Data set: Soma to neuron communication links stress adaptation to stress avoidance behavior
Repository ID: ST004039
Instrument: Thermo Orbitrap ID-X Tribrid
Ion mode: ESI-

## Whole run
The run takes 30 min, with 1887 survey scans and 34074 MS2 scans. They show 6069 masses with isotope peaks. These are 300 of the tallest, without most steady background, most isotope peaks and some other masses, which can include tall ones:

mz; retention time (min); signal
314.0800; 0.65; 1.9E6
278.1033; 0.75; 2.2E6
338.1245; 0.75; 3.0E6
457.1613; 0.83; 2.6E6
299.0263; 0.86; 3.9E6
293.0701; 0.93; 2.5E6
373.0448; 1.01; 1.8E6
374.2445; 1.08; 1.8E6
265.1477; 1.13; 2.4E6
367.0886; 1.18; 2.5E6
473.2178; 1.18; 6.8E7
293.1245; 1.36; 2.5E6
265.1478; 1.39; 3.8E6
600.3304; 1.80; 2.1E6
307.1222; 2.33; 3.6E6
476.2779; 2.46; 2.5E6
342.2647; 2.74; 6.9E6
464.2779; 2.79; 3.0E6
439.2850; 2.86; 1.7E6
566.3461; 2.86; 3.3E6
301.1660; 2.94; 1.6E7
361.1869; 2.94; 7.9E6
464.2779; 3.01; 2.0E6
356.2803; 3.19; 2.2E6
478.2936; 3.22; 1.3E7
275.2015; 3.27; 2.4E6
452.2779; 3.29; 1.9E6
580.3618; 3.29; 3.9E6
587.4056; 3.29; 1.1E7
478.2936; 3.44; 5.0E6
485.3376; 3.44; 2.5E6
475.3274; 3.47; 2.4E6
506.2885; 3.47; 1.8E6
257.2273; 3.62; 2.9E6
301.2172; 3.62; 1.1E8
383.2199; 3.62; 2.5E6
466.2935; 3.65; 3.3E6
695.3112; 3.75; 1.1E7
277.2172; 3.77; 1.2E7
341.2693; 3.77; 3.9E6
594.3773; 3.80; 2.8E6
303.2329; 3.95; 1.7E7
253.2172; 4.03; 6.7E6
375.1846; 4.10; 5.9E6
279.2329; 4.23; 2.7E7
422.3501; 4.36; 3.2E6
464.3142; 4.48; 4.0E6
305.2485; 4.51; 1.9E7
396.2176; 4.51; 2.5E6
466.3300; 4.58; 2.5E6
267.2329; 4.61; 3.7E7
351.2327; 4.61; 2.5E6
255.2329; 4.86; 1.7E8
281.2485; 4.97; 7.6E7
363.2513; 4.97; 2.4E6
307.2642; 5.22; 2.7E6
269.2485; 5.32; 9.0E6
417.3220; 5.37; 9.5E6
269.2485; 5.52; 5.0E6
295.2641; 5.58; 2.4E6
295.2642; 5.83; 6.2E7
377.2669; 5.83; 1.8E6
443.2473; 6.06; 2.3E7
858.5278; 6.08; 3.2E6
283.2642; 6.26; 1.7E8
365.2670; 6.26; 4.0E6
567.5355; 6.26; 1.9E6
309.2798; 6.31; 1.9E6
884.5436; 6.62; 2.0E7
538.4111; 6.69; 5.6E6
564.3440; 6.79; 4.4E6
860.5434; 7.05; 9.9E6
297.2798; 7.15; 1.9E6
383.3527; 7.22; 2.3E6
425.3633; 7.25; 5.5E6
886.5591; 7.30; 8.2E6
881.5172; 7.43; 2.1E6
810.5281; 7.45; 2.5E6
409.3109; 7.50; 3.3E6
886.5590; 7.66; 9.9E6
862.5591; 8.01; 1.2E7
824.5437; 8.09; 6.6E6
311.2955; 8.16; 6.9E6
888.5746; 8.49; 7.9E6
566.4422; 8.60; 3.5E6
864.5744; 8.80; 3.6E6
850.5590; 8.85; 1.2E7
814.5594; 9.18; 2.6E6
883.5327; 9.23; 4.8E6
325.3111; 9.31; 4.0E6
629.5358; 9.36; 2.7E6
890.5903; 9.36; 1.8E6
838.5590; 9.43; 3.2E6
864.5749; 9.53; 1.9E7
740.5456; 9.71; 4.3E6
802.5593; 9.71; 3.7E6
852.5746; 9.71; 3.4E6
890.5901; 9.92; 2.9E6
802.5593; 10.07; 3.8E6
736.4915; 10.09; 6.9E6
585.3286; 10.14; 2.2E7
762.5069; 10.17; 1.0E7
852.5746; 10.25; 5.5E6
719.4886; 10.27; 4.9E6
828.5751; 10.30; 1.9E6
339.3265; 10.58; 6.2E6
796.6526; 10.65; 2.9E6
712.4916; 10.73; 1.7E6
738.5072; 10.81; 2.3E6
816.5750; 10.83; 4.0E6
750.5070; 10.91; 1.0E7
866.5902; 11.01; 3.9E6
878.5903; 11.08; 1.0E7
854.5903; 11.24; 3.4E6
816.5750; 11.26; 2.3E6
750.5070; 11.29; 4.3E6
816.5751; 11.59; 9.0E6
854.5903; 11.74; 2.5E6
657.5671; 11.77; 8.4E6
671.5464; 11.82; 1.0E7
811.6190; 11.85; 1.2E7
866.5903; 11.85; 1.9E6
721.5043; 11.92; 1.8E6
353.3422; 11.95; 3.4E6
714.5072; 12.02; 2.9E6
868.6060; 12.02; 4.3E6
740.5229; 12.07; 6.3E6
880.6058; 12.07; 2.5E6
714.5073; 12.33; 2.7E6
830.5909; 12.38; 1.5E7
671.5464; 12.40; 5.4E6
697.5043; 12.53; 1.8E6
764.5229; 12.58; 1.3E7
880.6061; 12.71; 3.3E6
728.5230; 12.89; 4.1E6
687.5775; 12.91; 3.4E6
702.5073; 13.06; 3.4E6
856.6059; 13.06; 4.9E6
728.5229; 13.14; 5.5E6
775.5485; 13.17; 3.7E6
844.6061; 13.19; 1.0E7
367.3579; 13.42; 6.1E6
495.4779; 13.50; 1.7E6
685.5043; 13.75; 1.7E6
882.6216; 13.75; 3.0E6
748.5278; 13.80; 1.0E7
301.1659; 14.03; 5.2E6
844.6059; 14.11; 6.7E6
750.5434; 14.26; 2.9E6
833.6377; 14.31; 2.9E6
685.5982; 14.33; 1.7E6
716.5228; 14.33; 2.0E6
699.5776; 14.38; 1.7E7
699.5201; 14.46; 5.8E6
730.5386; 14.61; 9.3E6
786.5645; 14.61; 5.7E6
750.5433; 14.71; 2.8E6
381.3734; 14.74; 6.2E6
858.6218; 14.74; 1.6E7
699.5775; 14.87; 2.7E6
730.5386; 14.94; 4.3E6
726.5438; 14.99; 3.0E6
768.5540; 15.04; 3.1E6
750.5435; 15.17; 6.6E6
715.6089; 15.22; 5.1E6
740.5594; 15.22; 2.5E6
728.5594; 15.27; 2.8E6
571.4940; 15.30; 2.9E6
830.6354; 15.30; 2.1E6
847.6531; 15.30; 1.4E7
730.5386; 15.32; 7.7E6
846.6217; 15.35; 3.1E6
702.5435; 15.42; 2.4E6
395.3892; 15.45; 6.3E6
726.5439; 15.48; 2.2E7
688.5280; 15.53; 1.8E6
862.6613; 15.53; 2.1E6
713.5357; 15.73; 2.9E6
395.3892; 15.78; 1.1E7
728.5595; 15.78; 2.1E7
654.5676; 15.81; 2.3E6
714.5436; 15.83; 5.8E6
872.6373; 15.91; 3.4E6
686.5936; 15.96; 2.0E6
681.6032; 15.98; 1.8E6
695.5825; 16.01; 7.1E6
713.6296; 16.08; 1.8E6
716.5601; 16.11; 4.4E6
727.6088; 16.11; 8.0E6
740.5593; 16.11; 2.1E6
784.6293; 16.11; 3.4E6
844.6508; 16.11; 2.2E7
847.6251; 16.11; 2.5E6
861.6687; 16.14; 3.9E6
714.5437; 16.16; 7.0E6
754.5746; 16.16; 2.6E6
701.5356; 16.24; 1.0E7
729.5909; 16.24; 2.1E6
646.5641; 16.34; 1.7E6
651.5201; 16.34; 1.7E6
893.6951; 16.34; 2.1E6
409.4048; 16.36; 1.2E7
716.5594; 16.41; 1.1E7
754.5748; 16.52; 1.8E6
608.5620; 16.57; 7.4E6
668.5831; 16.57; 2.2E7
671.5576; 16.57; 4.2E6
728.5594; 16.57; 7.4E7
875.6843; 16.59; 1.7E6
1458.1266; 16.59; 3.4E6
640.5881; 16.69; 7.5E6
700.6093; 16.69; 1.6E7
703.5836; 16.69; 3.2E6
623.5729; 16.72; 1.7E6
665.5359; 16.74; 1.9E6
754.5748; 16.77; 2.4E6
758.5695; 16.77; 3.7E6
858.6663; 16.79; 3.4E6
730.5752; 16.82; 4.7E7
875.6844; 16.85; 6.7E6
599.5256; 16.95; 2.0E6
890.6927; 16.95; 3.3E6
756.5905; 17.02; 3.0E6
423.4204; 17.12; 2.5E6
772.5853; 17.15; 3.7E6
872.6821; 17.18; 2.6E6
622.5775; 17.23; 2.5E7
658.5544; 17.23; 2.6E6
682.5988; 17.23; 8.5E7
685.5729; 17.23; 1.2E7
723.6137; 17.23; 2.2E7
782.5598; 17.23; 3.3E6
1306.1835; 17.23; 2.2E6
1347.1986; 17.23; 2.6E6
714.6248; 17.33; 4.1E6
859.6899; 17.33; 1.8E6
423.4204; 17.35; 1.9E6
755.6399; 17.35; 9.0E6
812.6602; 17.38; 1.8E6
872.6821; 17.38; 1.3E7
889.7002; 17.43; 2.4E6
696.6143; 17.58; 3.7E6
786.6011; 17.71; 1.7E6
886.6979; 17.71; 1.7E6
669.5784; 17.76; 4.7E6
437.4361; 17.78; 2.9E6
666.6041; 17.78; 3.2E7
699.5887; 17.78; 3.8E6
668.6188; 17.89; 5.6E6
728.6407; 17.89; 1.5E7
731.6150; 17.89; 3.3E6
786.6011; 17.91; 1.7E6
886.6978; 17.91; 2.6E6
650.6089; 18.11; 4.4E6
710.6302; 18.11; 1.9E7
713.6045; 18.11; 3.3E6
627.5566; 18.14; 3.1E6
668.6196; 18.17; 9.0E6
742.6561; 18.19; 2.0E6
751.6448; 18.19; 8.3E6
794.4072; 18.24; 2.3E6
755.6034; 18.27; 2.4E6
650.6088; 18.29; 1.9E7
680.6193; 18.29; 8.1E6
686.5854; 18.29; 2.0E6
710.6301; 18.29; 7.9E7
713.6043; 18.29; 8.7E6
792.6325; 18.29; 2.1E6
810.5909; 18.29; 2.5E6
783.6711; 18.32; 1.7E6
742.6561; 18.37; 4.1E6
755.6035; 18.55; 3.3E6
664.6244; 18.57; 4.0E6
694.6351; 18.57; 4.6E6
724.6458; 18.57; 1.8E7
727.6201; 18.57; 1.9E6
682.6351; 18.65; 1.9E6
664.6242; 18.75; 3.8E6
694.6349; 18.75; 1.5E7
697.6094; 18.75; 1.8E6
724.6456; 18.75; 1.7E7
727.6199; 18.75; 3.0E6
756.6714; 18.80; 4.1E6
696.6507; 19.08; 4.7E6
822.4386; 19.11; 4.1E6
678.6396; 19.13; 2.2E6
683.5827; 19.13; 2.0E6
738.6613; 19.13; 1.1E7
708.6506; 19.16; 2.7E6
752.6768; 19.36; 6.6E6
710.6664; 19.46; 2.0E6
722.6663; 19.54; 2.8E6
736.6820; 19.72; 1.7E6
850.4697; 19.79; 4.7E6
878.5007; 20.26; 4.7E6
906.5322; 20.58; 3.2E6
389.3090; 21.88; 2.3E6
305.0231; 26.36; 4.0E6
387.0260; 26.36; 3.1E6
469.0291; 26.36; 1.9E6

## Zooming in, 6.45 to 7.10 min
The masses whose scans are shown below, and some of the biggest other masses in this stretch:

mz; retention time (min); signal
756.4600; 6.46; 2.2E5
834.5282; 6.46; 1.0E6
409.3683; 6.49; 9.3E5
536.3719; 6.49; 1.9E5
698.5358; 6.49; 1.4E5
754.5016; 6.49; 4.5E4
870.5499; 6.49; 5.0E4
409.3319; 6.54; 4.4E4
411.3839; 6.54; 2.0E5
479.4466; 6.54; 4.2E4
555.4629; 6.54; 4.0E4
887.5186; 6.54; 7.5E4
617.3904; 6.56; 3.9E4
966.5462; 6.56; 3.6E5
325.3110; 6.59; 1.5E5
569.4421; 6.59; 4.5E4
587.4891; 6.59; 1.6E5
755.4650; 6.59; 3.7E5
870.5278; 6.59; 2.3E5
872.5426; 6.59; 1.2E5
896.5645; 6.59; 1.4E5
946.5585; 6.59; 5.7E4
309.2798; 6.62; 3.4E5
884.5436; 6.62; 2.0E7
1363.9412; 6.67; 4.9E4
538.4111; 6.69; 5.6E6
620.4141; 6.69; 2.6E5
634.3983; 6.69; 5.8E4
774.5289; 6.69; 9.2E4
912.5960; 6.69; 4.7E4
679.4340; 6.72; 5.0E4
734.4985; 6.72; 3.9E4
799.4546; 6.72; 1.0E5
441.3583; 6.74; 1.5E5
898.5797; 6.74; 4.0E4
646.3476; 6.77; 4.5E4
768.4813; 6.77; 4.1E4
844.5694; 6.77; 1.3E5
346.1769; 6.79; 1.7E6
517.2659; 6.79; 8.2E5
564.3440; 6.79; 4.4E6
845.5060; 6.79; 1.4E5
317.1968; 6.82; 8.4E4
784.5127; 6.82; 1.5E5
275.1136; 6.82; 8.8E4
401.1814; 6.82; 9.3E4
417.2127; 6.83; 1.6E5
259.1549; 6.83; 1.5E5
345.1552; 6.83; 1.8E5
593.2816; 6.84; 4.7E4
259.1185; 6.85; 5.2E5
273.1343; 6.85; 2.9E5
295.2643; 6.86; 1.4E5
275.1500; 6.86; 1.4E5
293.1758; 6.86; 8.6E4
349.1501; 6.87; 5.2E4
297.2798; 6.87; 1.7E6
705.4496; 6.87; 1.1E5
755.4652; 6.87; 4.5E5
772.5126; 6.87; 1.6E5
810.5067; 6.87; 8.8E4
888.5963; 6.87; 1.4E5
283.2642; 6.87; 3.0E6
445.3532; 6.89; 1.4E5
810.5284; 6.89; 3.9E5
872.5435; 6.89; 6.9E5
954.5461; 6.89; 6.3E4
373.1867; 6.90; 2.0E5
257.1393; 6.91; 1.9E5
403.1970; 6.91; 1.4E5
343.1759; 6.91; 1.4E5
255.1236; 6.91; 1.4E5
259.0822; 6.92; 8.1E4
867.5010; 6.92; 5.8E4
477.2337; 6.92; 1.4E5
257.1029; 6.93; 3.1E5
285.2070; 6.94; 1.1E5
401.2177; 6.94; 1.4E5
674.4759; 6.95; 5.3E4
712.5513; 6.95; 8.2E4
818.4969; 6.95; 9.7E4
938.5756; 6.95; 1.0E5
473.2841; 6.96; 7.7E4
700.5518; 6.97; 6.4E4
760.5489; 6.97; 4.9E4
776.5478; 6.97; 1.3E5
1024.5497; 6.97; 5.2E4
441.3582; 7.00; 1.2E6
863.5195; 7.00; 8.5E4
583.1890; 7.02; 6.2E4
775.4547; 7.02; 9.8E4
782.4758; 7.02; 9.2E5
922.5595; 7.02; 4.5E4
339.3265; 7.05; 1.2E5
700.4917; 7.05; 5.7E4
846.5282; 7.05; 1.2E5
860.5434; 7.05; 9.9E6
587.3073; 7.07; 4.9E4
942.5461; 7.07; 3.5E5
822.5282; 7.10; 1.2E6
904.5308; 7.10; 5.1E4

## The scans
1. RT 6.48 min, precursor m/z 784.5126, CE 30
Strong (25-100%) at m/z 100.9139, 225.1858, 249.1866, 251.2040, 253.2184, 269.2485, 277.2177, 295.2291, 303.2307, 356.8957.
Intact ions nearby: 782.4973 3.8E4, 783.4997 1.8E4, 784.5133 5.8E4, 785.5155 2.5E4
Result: Probably PE 36:4, C41H74NO8P, as [M+HCOO]-.
Annotated peaks:
  225.1858 = C14H25O2-
  249.1866 = C16H25O2-
  269.2485 = C17H33O2-
  277.2177 = C18H29O2-

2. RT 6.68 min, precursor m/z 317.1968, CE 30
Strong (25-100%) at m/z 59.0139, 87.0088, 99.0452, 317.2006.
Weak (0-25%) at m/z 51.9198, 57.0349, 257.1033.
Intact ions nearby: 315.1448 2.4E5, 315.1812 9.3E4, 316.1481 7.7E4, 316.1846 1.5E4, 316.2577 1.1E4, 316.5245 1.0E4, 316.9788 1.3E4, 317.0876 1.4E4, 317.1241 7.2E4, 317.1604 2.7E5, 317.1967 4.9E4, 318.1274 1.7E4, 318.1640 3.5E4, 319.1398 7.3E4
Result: Ion formula C16H29O6-; adduct and structure open.
Annotated peaks:
  57.0349 = C3H5O-
  59.0139 = C2H3O2-
  87.0088 = C3H3O3-
  99.0452 = C5H7O2-
  317.2006 = C16H29O6- (precursor)

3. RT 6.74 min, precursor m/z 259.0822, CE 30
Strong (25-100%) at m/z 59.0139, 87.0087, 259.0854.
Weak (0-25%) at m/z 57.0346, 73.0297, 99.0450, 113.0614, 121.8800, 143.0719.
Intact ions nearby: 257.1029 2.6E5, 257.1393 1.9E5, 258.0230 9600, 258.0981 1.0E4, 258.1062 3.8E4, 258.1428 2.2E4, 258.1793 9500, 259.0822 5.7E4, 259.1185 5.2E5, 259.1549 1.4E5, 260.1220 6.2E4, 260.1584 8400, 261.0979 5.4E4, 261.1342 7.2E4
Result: Ion formula C11H15O7-; adduct and structure open.
Annotated peaks:
  57.0346 = C3H5O-
  59.0139 = C2H3O2-
  73.0297 = C3H5O2- loss of C8H10O5
  87.0087 = C3H3O3- loss of C8H12O4
  99.0450 = C5H7O2- loss of C6H8O5
  113.0614 = C6H9O2- loss of C5H6O5
  143.0719 = C7H11O3- loss of C4H4O4
  259.0854 = C11H15O7- (precursor)

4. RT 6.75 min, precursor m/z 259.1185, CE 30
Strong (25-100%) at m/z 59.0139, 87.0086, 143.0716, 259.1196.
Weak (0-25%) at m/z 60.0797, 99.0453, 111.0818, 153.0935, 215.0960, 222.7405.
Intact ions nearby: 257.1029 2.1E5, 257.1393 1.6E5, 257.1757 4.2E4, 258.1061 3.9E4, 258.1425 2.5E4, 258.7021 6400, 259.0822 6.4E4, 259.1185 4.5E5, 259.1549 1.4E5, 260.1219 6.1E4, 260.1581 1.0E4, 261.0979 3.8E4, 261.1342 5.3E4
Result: Ion formula C12H19O6-; adduct and structure open.
Annotated peaks:
  59.0139 = C2H3O2-
  87.0086 = C3H3O3- loss of C9H16O3
  99.0453 = C5H7O2- loss of C7H12O4
  111.0818 = C7H11O- loss of C5H8O5
  143.0716 = C7H11O3- loss of C5H8O3
  259.1196 = C12H19O6- (precursor)

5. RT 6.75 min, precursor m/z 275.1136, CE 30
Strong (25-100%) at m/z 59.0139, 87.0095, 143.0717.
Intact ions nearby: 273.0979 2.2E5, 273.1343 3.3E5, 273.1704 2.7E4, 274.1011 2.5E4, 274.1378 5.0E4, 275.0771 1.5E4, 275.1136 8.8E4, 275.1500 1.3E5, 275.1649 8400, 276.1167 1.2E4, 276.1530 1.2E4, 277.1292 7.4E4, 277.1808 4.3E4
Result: Ion formula probably C12H19O7-. The spectrum may be mixed.
Annotated peaks:
  59.0139 = C2H3O2-
  87.0095 = C3H3O3- loss of C9H16O4
  143.0717 = C7H11O3- loss of C5H8O4

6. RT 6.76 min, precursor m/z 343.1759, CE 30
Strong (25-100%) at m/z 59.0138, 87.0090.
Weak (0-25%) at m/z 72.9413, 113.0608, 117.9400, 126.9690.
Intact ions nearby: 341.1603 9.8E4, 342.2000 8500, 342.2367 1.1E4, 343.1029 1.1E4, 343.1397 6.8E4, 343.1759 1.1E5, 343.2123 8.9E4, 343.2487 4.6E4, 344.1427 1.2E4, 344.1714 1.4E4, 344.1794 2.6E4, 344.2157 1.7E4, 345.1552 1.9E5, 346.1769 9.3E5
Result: Ion formula C17H27O7-; adduct and structure open.
Annotated peaks:
  59.0138 = C2H3O2-
  87.0090 = C3H3O3-
  113.0608 = C6H9O2-

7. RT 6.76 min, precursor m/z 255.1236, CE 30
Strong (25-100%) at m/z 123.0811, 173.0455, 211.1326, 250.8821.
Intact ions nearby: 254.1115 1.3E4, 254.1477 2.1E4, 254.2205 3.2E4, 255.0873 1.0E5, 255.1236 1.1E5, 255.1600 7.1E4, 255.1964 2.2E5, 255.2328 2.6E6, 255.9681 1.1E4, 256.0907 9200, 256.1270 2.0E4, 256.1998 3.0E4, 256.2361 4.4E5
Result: Ion formula probably C13H19O5-. The spectrum may be mixed.
Chance of each structure for C13H20O5 [M-H]-:
  Tricladic acid A, C=C(C(=O)O)C(=CCCCCCC(C)O)C(=O)O, p=0.09
  Tricladic acid B, C=C(C(=O)O)C(=CCCCCC(O)CC)C(=O)O, p=0.07
  Tricladic acid C, C=C(C(=O)O)C(=CCCCCCCCO)C(=O)O, p=0.03
  something else, p=0.81
Annotated peaks:
  123.0811 = C8H11O- loss of C5H8O4
  173.0455 = C7H9O5- loss of C6H10

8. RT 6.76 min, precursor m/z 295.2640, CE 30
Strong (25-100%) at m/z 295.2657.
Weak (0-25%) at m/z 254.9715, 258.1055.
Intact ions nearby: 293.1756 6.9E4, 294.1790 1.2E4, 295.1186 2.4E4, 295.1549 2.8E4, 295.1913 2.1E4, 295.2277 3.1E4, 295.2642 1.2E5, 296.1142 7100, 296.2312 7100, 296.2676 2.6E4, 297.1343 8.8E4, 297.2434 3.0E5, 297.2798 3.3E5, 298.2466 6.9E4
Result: Ion formula probably C19H35O2-. This scan alone may not settle the call.

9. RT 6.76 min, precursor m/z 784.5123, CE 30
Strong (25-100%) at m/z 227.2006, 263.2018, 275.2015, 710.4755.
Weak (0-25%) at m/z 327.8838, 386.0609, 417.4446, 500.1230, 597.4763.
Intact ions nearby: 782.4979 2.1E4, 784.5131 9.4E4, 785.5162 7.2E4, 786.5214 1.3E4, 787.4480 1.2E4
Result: [M+CH3COO]- of PC 14:0_18:4, C40H72NO8P (rule-based lipid annotation).
Annotated peaks:
  263.2018 = C17H27O2-
  275.2015 = C18H27O2-
  597.4763 = C38H63NO4-•
  710.4755 = C39H69NO8P- loss of C3H6O2

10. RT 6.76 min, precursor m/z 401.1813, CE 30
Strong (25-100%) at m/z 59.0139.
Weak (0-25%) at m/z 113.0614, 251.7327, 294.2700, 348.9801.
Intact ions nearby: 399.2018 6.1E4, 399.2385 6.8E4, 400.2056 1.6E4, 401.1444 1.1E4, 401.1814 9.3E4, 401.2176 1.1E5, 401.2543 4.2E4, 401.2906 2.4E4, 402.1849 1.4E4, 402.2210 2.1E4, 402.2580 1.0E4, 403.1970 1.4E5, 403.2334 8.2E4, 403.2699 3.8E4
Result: Ion formula probably C19H29O9-. The spectrum may be mixed.
Annotated peaks:
  59.0139 = C2H3O2-
  113.0614 = C6H9O2-

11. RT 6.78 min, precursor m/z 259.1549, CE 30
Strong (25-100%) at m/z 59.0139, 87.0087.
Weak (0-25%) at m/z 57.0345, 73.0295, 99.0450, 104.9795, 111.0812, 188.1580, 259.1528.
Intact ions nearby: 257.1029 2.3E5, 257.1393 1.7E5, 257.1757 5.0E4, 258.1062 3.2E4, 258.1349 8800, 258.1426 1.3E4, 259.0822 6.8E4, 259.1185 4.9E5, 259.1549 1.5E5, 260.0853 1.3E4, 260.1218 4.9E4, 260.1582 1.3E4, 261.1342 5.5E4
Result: Ion formula C13H23O5-; adduct and structure open.
Annotated peaks:
  57.0345 = C3H5O-
  59.0139 = C2H3O2-
  73.0295 = C3H5O2- loss of C10H18O3
  87.0087 = C3H3O3- loss of C10H20O2
  99.0450 = C5H7O2- loss of C8H16O3
  111.0812 = C7H11O- loss of C6H12O4
  259.1528 = C13H23O5- (precursor)

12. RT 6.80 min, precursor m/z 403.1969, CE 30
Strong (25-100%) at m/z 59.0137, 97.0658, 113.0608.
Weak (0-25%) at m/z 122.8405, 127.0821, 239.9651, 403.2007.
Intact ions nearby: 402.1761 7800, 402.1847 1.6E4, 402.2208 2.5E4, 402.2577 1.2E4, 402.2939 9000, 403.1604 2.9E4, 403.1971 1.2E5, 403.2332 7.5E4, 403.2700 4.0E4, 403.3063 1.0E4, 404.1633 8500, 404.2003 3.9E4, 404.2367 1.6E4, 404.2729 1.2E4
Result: Ion formula C19H31O9-; adduct and structure open.
Annotated peaks:
  59.0137 = C2H3O2-
  97.0658 = C6H9O-
  113.0608 = C6H9O2-
  403.2007 = C19H31O9- (precursor)

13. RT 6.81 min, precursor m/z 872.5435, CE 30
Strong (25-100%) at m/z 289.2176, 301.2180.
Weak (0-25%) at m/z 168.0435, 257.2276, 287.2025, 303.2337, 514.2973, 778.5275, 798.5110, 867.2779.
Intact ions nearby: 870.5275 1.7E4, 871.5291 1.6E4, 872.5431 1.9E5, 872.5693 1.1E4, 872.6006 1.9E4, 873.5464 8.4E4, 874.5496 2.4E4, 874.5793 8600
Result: PC 19:4_20:5, C47H76NO8P, [M+CH3COO]-; phosphatidylcholine by its class-specific fragments.
Annotated peaks:
  168.0435 = C4H11NO4P-
  257.2276 = C19H29-
  287.2025 = C19H27O2-
  289.2176 = C19H29O2-
  301.2180 = C20H29O2-
  303.2337 = C20H31O2-

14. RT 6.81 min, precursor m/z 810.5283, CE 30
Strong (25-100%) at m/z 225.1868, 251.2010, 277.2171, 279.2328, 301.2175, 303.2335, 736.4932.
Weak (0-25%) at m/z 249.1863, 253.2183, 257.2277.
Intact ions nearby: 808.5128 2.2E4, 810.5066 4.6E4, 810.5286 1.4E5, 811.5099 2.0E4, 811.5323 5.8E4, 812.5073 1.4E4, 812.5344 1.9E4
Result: PC 34:5, C42H74NO8P, [M+CH3COO]-; phosphatidylcholine by its class-specific fragments. Only the total of carbons and double bonds is known.
Annotated peaks:
  225.1868 = C14H25O2-
  249.1863 = C16H25O2-
  251.2010 = C16H27O2-
  257.2277 = C19H29-
  277.2171 = C18H29O2-
  279.2328 = C18H31O2-
  301.2175 = C20H29O2-
  303.2335 = C20H31O2-
  736.4932 = C41H71NO8P- loss of C3H6O2

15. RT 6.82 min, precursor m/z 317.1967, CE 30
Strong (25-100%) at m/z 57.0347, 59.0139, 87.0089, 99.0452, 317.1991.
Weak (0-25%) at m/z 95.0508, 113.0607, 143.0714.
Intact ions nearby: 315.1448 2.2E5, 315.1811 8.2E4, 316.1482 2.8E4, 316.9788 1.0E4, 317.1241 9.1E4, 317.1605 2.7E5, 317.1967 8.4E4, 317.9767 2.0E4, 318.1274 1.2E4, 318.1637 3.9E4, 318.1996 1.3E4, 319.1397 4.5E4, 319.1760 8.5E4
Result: Ion formula C16H29O6-; adduct and structure open.
Annotated peaks:
  57.0347 = C3H5O-
  59.0139 = C2H3O2-
  87.0089 = C3H3O3-
  95.0508 = C6H7O-
  99.0452 = C5H7O2-
  113.0607 = C6H9O2-
  143.0714 = C7H11O3- loss of C9H18O3
  317.1991 = C16H29O6- (precursor)

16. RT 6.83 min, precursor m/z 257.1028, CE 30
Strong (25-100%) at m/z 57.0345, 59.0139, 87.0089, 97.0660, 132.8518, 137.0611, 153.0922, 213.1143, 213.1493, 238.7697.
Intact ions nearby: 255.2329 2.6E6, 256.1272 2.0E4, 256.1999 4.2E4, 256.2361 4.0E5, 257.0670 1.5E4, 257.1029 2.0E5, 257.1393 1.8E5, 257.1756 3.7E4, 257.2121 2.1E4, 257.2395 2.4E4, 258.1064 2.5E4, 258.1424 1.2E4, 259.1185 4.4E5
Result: Ion formula C12H17O6-; adduct and structure open.
Annotated peaks:
  57.0345 = C3H5O-
  59.0139 = C2H3O2- loss of C10H14O4
  87.0089 = C3H3O3- loss of C9H14O3
  97.0660 = C6H9O- loss of C6H8O5
  137.0611 = C8H9O2- loss of C4H8O4
  153.0922 = C9H13O2- loss of C3H4O4

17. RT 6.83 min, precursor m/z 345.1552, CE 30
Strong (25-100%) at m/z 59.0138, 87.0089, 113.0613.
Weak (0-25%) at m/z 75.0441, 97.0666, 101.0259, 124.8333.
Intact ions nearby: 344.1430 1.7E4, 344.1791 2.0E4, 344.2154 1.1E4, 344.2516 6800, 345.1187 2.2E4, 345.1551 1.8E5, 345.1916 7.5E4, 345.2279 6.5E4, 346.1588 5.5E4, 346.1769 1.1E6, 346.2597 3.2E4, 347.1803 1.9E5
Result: Ion formula C16H25O8-; adduct and structure open.
Annotated peaks:
  59.0138 = C2H3O2-
  87.0089 = C3H3O3-
  97.0666 = C6H9O-
  113.0613 = C6H9O2-

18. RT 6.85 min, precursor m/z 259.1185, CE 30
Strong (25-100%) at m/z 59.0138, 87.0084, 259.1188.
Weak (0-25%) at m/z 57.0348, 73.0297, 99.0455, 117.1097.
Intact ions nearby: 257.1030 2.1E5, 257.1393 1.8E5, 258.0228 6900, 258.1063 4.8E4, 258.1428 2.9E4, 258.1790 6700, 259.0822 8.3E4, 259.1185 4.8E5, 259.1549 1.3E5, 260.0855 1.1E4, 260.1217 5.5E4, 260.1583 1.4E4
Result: Ion formula C12H19O6-; adduct and structure open.
Annotated peaks:
  57.0348 = C3H5O-
  59.0138 = C2H3O2-
  73.0297 = C3H5O2- loss of C9H14O4
  87.0084 = C3H3O3- loss of C9H16O3
  99.0455 = C5H7O2- loss of C7H12O4
  259.1188 = C12H19O6- (precursor)

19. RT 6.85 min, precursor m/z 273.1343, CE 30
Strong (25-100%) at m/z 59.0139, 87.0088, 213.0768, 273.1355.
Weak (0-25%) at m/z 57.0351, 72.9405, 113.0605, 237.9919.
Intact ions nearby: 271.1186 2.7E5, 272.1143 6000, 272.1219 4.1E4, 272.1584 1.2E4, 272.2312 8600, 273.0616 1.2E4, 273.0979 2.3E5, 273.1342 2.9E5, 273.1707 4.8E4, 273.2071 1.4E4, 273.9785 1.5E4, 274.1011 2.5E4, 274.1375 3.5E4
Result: Ion formula C13H21O6-; adduct and structure open.
Annotated peaks:
  57.0351 = C3H5O-
  59.0139 = C2H3O2-
  87.0088 = C3H3O3- loss of C10H18O3
  113.0605 = C6H9O2- loss of C7H12O4
  213.0768 = C10H13O5- loss of C3H8O
  273.1355 = C13H21O6- (precursor)

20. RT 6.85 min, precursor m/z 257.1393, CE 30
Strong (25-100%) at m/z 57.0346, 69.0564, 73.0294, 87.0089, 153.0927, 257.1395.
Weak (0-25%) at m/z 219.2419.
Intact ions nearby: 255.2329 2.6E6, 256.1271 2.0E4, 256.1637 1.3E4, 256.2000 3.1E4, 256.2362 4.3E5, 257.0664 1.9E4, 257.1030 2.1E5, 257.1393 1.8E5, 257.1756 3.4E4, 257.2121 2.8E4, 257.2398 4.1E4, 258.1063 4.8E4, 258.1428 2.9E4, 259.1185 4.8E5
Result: Ion formula C13H21O5-; adduct and structure open.
Annotated peaks:
  57.0346 = C3H5O-
  73.0294 = C3H5O2- loss of C10H16O3
  87.0089 = C3H3O3- loss of C10H18O2
  153.0927 = C9H13O2- loss of C4H8O3
  257.1395 = C13H21O5- (precursor)

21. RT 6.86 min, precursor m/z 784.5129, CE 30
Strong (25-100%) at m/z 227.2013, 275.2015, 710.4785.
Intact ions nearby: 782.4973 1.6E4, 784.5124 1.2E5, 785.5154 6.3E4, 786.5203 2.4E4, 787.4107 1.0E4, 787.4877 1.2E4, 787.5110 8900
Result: C42H75NO10P-; most likely C40H72NO8P as [M+CH3COO]-. No structure assigned. Class: Glycerophospholipids.
Annotated peaks:
  227.2013 = C14H27O2-
  275.2015 = C18H27O2-
  710.4785 = C39H69NO8P- loss of C3H6O2

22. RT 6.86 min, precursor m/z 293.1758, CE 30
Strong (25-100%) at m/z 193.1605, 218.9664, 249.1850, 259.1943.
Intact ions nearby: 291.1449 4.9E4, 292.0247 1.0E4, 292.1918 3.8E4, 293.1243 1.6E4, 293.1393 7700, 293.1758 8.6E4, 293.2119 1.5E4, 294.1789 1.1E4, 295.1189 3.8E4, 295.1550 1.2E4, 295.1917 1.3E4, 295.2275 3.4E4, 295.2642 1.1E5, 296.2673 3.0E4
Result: Ion formula C17H25O4-; adduct and structure open.
Annotated peaks:
  193.1605 = C13H21O- loss of C4H4O3
  249.1850 = C16H25O2- loss of CO2

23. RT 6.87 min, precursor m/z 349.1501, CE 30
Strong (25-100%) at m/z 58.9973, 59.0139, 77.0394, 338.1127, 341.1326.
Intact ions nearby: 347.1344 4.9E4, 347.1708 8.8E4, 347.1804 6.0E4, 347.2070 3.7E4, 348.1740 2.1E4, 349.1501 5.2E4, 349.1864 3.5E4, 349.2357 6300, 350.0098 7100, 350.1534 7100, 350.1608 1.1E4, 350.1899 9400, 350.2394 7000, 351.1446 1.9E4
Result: Ion formula probably C15H25O9-.
Annotated peaks:
  59.0139 = C2H3O2-
  77.0394 = C6H5-

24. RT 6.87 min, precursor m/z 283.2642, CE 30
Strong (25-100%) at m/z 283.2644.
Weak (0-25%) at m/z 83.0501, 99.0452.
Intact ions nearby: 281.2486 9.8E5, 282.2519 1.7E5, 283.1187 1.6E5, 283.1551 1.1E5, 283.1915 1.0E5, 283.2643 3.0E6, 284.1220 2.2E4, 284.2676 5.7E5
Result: Ion formula C18H35O2-; adduct and structure open. Possibly formed in the source.
Annotated peaks:
  83.0501 = C5H7O-
  99.0452 = C5H7O2- loss of C13H28
  283.2644 = C18H35O2- (precursor)

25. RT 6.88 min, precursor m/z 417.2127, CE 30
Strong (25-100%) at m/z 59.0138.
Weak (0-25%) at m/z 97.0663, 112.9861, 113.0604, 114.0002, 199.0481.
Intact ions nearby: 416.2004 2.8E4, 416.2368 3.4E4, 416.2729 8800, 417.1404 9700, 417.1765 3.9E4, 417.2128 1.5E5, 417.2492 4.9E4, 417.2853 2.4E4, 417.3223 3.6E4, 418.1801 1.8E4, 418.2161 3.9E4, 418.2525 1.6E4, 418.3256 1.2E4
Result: Ion formula C20H33O9-; adduct and structure open.
Annotated peaks:
  59.0138 = C2H3O2-
  97.0663 = C6H9O-
  113.0604 = C6H9O2-

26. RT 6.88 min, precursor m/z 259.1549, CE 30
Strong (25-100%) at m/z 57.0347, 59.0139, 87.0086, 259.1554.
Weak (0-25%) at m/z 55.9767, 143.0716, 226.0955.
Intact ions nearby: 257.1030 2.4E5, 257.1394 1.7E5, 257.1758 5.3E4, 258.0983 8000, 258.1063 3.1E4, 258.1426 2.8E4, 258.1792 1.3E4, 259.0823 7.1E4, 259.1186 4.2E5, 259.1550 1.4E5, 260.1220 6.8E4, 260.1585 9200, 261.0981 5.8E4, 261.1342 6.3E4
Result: Ion formula C13H23O5-; adduct and structure open.
Annotated peaks:
  57.0347 = C3H5O-
  59.0139 = C2H3O2-
  87.0086 = C3H3O3- loss of C10H20O2
  143.0716 = C7H11O3- loss of C6H12O2
  259.1554 = C13H23O5- (precursor)

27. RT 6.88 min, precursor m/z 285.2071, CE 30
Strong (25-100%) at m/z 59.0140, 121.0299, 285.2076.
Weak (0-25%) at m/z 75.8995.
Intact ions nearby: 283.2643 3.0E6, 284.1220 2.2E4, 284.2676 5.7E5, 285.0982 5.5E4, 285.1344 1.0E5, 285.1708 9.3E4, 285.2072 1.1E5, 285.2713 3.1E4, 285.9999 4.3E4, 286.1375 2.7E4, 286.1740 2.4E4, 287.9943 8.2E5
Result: Ion formula C16H29O4-; adduct and structure open.
Annotated peaks:
  59.0140 = C2H3O2-
  121.0299 = C7H5O2-
  285.2076 = C16H29O4- (precursor)

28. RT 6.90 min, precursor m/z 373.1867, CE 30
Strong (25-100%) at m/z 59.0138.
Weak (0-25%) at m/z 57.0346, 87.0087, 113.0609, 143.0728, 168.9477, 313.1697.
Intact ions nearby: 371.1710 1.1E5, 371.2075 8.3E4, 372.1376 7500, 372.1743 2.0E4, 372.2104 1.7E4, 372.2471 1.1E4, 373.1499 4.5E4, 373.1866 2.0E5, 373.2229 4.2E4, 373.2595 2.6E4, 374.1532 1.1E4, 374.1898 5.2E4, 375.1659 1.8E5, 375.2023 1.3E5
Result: Ion formula C18H29O8-; adduct and structure open.
Annotated peaks:
  57.0346 = C3H5O-
  59.0138 = C2H3O2-
  87.0087 = C3H3O3-
  113.0609 = C6H9O2-

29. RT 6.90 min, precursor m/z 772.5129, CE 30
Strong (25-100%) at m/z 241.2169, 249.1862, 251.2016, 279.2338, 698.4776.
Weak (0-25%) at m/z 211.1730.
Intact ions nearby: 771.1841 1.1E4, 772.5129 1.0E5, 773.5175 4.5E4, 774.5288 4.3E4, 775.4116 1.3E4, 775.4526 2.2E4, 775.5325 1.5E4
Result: The fragments point to phosphatidylcholine: PC 15:0_16:3, C39H72NO8P, [M+CH3COO]-.
Annotated peaks:
  241.2169 = C15H29O2-
  249.1862 = C16H25O2-
  251.2016 = C16H27O2-
  279.2338 = C18H31O2-
  698.4776 = C38H69NO8P- loss of C3H6O2

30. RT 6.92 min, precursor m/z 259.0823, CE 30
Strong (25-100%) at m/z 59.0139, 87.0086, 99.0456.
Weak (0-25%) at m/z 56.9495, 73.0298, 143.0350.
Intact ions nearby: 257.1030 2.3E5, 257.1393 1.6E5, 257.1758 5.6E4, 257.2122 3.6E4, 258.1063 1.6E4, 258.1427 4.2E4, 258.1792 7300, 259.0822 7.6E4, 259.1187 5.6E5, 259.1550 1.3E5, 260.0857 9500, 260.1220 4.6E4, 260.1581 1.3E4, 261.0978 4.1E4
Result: Ion formula C11H15O7-; adduct and structure open.
Annotated peaks:
  59.0139 = C2H3O2-
  73.0298 = C3H5O2- loss of C8H10O5
  87.0086 = C3H3O3- loss of C8H12O4
  99.0456 = C5H7O2- loss of C6H8O5
  143.0350 = C6H7O4- loss of C5H8O3

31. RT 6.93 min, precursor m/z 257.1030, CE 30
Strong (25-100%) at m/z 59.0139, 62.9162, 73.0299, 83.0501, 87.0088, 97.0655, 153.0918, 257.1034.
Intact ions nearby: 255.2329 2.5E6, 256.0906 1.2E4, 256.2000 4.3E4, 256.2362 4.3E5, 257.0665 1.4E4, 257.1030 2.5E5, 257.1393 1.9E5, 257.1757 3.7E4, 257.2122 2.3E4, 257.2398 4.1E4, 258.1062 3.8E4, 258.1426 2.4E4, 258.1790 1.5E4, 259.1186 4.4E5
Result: Ion formula C12H17O6-; adduct and structure open.
Chance of each structure for C12H18O6 [M-H]-:
  CC1(O)C2(O)C(O)CC3C4C2CC(O)C3(O)C41O, p=0.13
  dipropanoyl hexanedioate, CCC(=O)OC(=O)CCCCC(=O)OC(=O)CC, p=0.04
  something else, p=0.83
Annotated peaks:
  59.0139 = C2H3O2- loss of C10H14O4
  73.0299 = C3H5O2- loss of C9H12O4
  83.0501 = C5H7O- loss of C7H10O5
  87.0088 = C3H3O3- loss of C9H14O3
  97.0655 = C6H9O- loss of C6H8O5
  153.0918 = C9H13O2- loss of C3H4O4
  257.1034 = C12H17O6- (precursor)

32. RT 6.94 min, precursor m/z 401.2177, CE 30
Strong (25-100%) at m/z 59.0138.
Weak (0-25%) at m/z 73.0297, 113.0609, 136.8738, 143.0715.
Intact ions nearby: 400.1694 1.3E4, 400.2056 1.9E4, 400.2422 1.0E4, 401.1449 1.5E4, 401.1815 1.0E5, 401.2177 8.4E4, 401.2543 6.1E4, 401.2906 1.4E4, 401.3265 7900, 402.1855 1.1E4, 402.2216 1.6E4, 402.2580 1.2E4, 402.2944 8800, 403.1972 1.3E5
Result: Ion formula C20H33O8-; adduct and structure open.
Annotated peaks:
  59.0138 = C2H3O2-
  73.0297 = C3H5O2-
  113.0609 = C6H9O2-
  143.0715 = C7H11O3-

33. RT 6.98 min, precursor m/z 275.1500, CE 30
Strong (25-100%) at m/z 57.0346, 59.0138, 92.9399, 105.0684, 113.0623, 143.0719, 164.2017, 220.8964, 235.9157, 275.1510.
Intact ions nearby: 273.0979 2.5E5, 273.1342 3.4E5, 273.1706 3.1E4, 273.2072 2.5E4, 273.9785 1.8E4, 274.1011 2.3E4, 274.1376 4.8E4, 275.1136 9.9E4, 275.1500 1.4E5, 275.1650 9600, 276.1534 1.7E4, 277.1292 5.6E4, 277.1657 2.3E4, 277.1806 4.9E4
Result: Ion formula C13H23O6-; adduct and structure open. This scan alone may not settle the call.

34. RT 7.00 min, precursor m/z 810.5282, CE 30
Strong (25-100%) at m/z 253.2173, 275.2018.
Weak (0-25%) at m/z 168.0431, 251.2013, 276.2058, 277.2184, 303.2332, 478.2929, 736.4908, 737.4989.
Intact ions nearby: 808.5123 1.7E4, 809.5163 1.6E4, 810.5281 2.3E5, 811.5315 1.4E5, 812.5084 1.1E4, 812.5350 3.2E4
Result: Lipid: PC 16:1_18:4 (C42H74NO8P, [M+CH3COO]-). Chain lengths come from the fragments; sn-positions and double-bond positions are open.
Annotated peaks:
  168.0431 = C4H11NO4P-
  251.2013 = C16H27O2-
  253.2173 = C16H29O2-
  275.2018 = C18H27O2-
  303.2332 = C20H31O2-
  478.2929 = C23H45NO7P-
  736.4908 = C41H71NO8P- loss of C3H6O2

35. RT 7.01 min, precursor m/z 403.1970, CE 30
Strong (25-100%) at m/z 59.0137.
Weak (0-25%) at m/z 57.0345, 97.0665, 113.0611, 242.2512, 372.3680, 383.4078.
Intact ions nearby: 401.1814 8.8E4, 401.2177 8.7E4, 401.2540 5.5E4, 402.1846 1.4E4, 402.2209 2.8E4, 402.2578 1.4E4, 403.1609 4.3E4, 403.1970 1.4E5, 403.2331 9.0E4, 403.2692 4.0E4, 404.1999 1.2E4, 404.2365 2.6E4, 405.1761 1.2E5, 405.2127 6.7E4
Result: Ion formula C19H31O9-; adduct and structure open.
Annotated peaks:
  57.0345 = C3H5O-
  59.0137 = C2H3O2-
  97.0665 = C6H9O-
  113.0611 = C6H9O2-

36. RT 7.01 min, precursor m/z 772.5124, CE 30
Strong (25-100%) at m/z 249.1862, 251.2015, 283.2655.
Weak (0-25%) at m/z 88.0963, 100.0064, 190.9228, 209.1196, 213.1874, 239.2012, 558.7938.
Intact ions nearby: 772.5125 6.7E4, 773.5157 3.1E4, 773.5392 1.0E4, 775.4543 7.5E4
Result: Ion formula probably C41H75NO10P-.
Annotated peaks:
  239.2012 = C15H27O2-
  249.1862 = C16H25O2-
  251.2015 = C16H27O2-

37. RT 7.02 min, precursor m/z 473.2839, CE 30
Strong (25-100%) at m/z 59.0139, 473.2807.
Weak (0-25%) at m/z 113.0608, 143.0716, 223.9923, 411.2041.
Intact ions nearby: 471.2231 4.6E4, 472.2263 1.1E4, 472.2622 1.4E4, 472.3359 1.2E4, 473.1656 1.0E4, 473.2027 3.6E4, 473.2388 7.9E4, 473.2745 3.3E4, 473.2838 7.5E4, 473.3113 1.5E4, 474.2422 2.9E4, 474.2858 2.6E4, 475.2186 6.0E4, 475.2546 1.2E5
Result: Formula: undetermined. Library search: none. The spectrum may be mixed.

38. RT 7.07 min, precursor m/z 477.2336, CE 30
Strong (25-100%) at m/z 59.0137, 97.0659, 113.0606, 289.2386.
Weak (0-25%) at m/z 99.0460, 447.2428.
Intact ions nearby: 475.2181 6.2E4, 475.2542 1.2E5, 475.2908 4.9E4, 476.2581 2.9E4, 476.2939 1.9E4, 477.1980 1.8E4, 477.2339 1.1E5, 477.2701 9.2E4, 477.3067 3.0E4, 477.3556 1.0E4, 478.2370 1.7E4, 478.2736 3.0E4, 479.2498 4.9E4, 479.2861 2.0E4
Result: Ion formula probably C22H37O11-. The spectrum may be mixed.
Annotated peaks:
  59.0137 = C2H3O2-
  97.0659 = C6H9O-
  99.0460 = C5H7O2-
  113.0606 = C6H9O2-
  289.2386 = C16H33O4- loss of C6H4O7

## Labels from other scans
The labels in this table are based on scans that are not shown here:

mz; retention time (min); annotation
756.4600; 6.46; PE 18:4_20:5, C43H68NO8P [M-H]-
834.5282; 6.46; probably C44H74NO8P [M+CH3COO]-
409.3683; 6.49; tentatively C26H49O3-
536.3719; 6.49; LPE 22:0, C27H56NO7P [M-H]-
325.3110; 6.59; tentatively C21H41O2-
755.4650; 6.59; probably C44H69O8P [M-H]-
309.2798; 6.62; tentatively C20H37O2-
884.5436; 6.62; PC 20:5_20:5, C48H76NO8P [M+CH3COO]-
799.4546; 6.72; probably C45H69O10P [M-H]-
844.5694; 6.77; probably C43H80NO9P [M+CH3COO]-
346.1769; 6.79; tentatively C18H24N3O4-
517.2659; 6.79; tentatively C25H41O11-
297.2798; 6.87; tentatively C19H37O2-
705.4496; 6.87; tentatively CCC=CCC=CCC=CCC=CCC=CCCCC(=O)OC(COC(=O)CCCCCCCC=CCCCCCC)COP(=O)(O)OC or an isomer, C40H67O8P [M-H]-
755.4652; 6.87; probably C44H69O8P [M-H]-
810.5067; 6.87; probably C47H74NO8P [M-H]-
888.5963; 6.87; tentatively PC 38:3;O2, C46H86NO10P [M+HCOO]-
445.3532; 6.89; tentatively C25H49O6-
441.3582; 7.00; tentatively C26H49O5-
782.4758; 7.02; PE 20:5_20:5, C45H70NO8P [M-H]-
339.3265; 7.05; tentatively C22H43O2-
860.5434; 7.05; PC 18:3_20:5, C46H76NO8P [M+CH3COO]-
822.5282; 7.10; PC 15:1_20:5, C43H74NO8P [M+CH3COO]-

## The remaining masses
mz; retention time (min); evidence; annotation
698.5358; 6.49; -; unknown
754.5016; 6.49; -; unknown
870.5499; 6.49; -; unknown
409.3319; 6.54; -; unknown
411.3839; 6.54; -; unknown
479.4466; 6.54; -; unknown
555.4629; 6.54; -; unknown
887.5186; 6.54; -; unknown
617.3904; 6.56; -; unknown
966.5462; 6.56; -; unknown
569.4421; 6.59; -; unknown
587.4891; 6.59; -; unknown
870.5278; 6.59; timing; probably [M+HCOO]- of the molecule that gives 884.5436 (PC 20:5_20:5)
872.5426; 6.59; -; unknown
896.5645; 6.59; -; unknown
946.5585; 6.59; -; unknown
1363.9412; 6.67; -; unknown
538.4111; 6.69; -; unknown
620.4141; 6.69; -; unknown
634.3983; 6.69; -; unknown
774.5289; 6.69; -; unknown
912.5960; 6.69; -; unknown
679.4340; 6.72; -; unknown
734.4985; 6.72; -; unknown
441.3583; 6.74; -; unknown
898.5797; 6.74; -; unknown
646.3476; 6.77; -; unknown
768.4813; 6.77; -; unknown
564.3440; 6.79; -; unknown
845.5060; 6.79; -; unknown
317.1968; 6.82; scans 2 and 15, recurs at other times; C16H29O6- (perhaps background, or a peak's tail)
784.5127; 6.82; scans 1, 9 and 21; likely PE 36:4, C41H74NO8P [M+HCOO]-
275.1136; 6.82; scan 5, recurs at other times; tentatively C12H19O7- (the spectrum may be mixed) (perhaps background, or a peak's tail)
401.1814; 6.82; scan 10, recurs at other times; tentatively C19H29O9- (the spectrum may be mixed) (perhaps background, or a peak's tail)
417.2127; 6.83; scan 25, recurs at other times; C20H33O9- (perhaps background, or a peak's tail)
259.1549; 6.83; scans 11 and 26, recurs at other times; C13H23O5- (perhaps background, or a peak's tail)
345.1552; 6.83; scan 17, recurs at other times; C16H25O8- (perhaps background, or a peak's tail)
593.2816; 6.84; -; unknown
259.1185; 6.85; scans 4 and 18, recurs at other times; C12H19O6- (perhaps background, or a peak's tail)
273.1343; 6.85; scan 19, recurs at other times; C13H21O6- (perhaps background, or a peak's tail)
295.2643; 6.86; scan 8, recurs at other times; tentatively C19H35O2- (perhaps background, or a peak's tail)
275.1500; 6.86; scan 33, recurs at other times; probably C13H23O6- (perhaps background, or a peak's tail)
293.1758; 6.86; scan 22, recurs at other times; C17H25O4- (perhaps background, or a peak's tail)
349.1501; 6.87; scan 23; tentatively C15H25O9-
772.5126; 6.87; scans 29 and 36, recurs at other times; PC 15:0_16:3, C39H72NO8P [M+CH3COO]- (perhaps background, or a peak's tail)
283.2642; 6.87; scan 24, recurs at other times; C18H35O2- (perhaps background, or a peak's tail)
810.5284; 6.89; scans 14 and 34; PC 34:5, C42H74NO8P [M+CH3COO]-
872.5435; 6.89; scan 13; PC 19:4_20:5, C47H76NO8P [M+CH3COO]-
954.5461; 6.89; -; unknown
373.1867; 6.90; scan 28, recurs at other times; C18H29O8- (perhaps background, or a peak's tail)
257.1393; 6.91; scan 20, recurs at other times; C13H21O5- (perhaps background, or a peak's tail)
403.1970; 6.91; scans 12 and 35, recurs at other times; C19H31O9- (perhaps background, or a peak's tail)
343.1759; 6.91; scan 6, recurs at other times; C17H27O7- (perhaps background, or a peak's tail)
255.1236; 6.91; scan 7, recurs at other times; tentatively C13H19O5- (the spectrum may be mixed) (perhaps background, or a peak's tail)
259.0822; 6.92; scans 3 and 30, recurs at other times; C11H15O7- (perhaps background, or a peak's tail)
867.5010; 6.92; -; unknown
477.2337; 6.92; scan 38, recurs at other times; tentatively C22H37O11- (the spectrum may be mixed) (perhaps background, or a peak's tail)
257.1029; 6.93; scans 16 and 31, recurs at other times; C12H17O6- (perhaps background, or a peak's tail)
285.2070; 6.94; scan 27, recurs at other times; C16H29O4- (perhaps background, or a peak's tail)
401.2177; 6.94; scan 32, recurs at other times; C20H33O8- (perhaps background, or a peak's tail)
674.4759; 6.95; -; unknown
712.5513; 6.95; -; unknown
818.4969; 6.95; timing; probably [M-H+HCOONa]- of the molecule that gives 810.5284 (PC 34:5)
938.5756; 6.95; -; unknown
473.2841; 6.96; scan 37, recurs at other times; unknown (perhaps background, or a peak's tail)
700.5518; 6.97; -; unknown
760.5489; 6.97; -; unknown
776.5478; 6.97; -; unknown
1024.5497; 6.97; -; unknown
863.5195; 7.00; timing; probably [M+NO3]- of the molecule that gives 860.5434 (PC 18:3_20:5)
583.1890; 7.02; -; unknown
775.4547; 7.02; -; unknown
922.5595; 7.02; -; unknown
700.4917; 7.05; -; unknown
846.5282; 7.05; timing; probably [M+HCOO]- of the molecule that gives 860.5434 (PC 18:3_20:5)
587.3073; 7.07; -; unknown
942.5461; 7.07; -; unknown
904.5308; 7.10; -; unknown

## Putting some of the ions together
- At 6.62 min, 2 masses probably come from one molecule, PC 20:5_20:5 (C48H76NO8P): 884.5436 [M+CH3COO]- and 870.5278 [M+HCOO]-.
- At 6.89 min, 2 masses probably come from one molecule, PC 34:5 (C42H74NO8P): 810.5284 [M+CH3COO]- and 818.4969 [M-H+HCOONa]-.
- At 7.05 min, 3 masses probably come from one molecule, PC 18:3_20:5 (C46H76NO8P): 860.5434 [M+CH3COO]-, 846.5282 [M+HCOO]- and 863.5195 [M+NO3]-.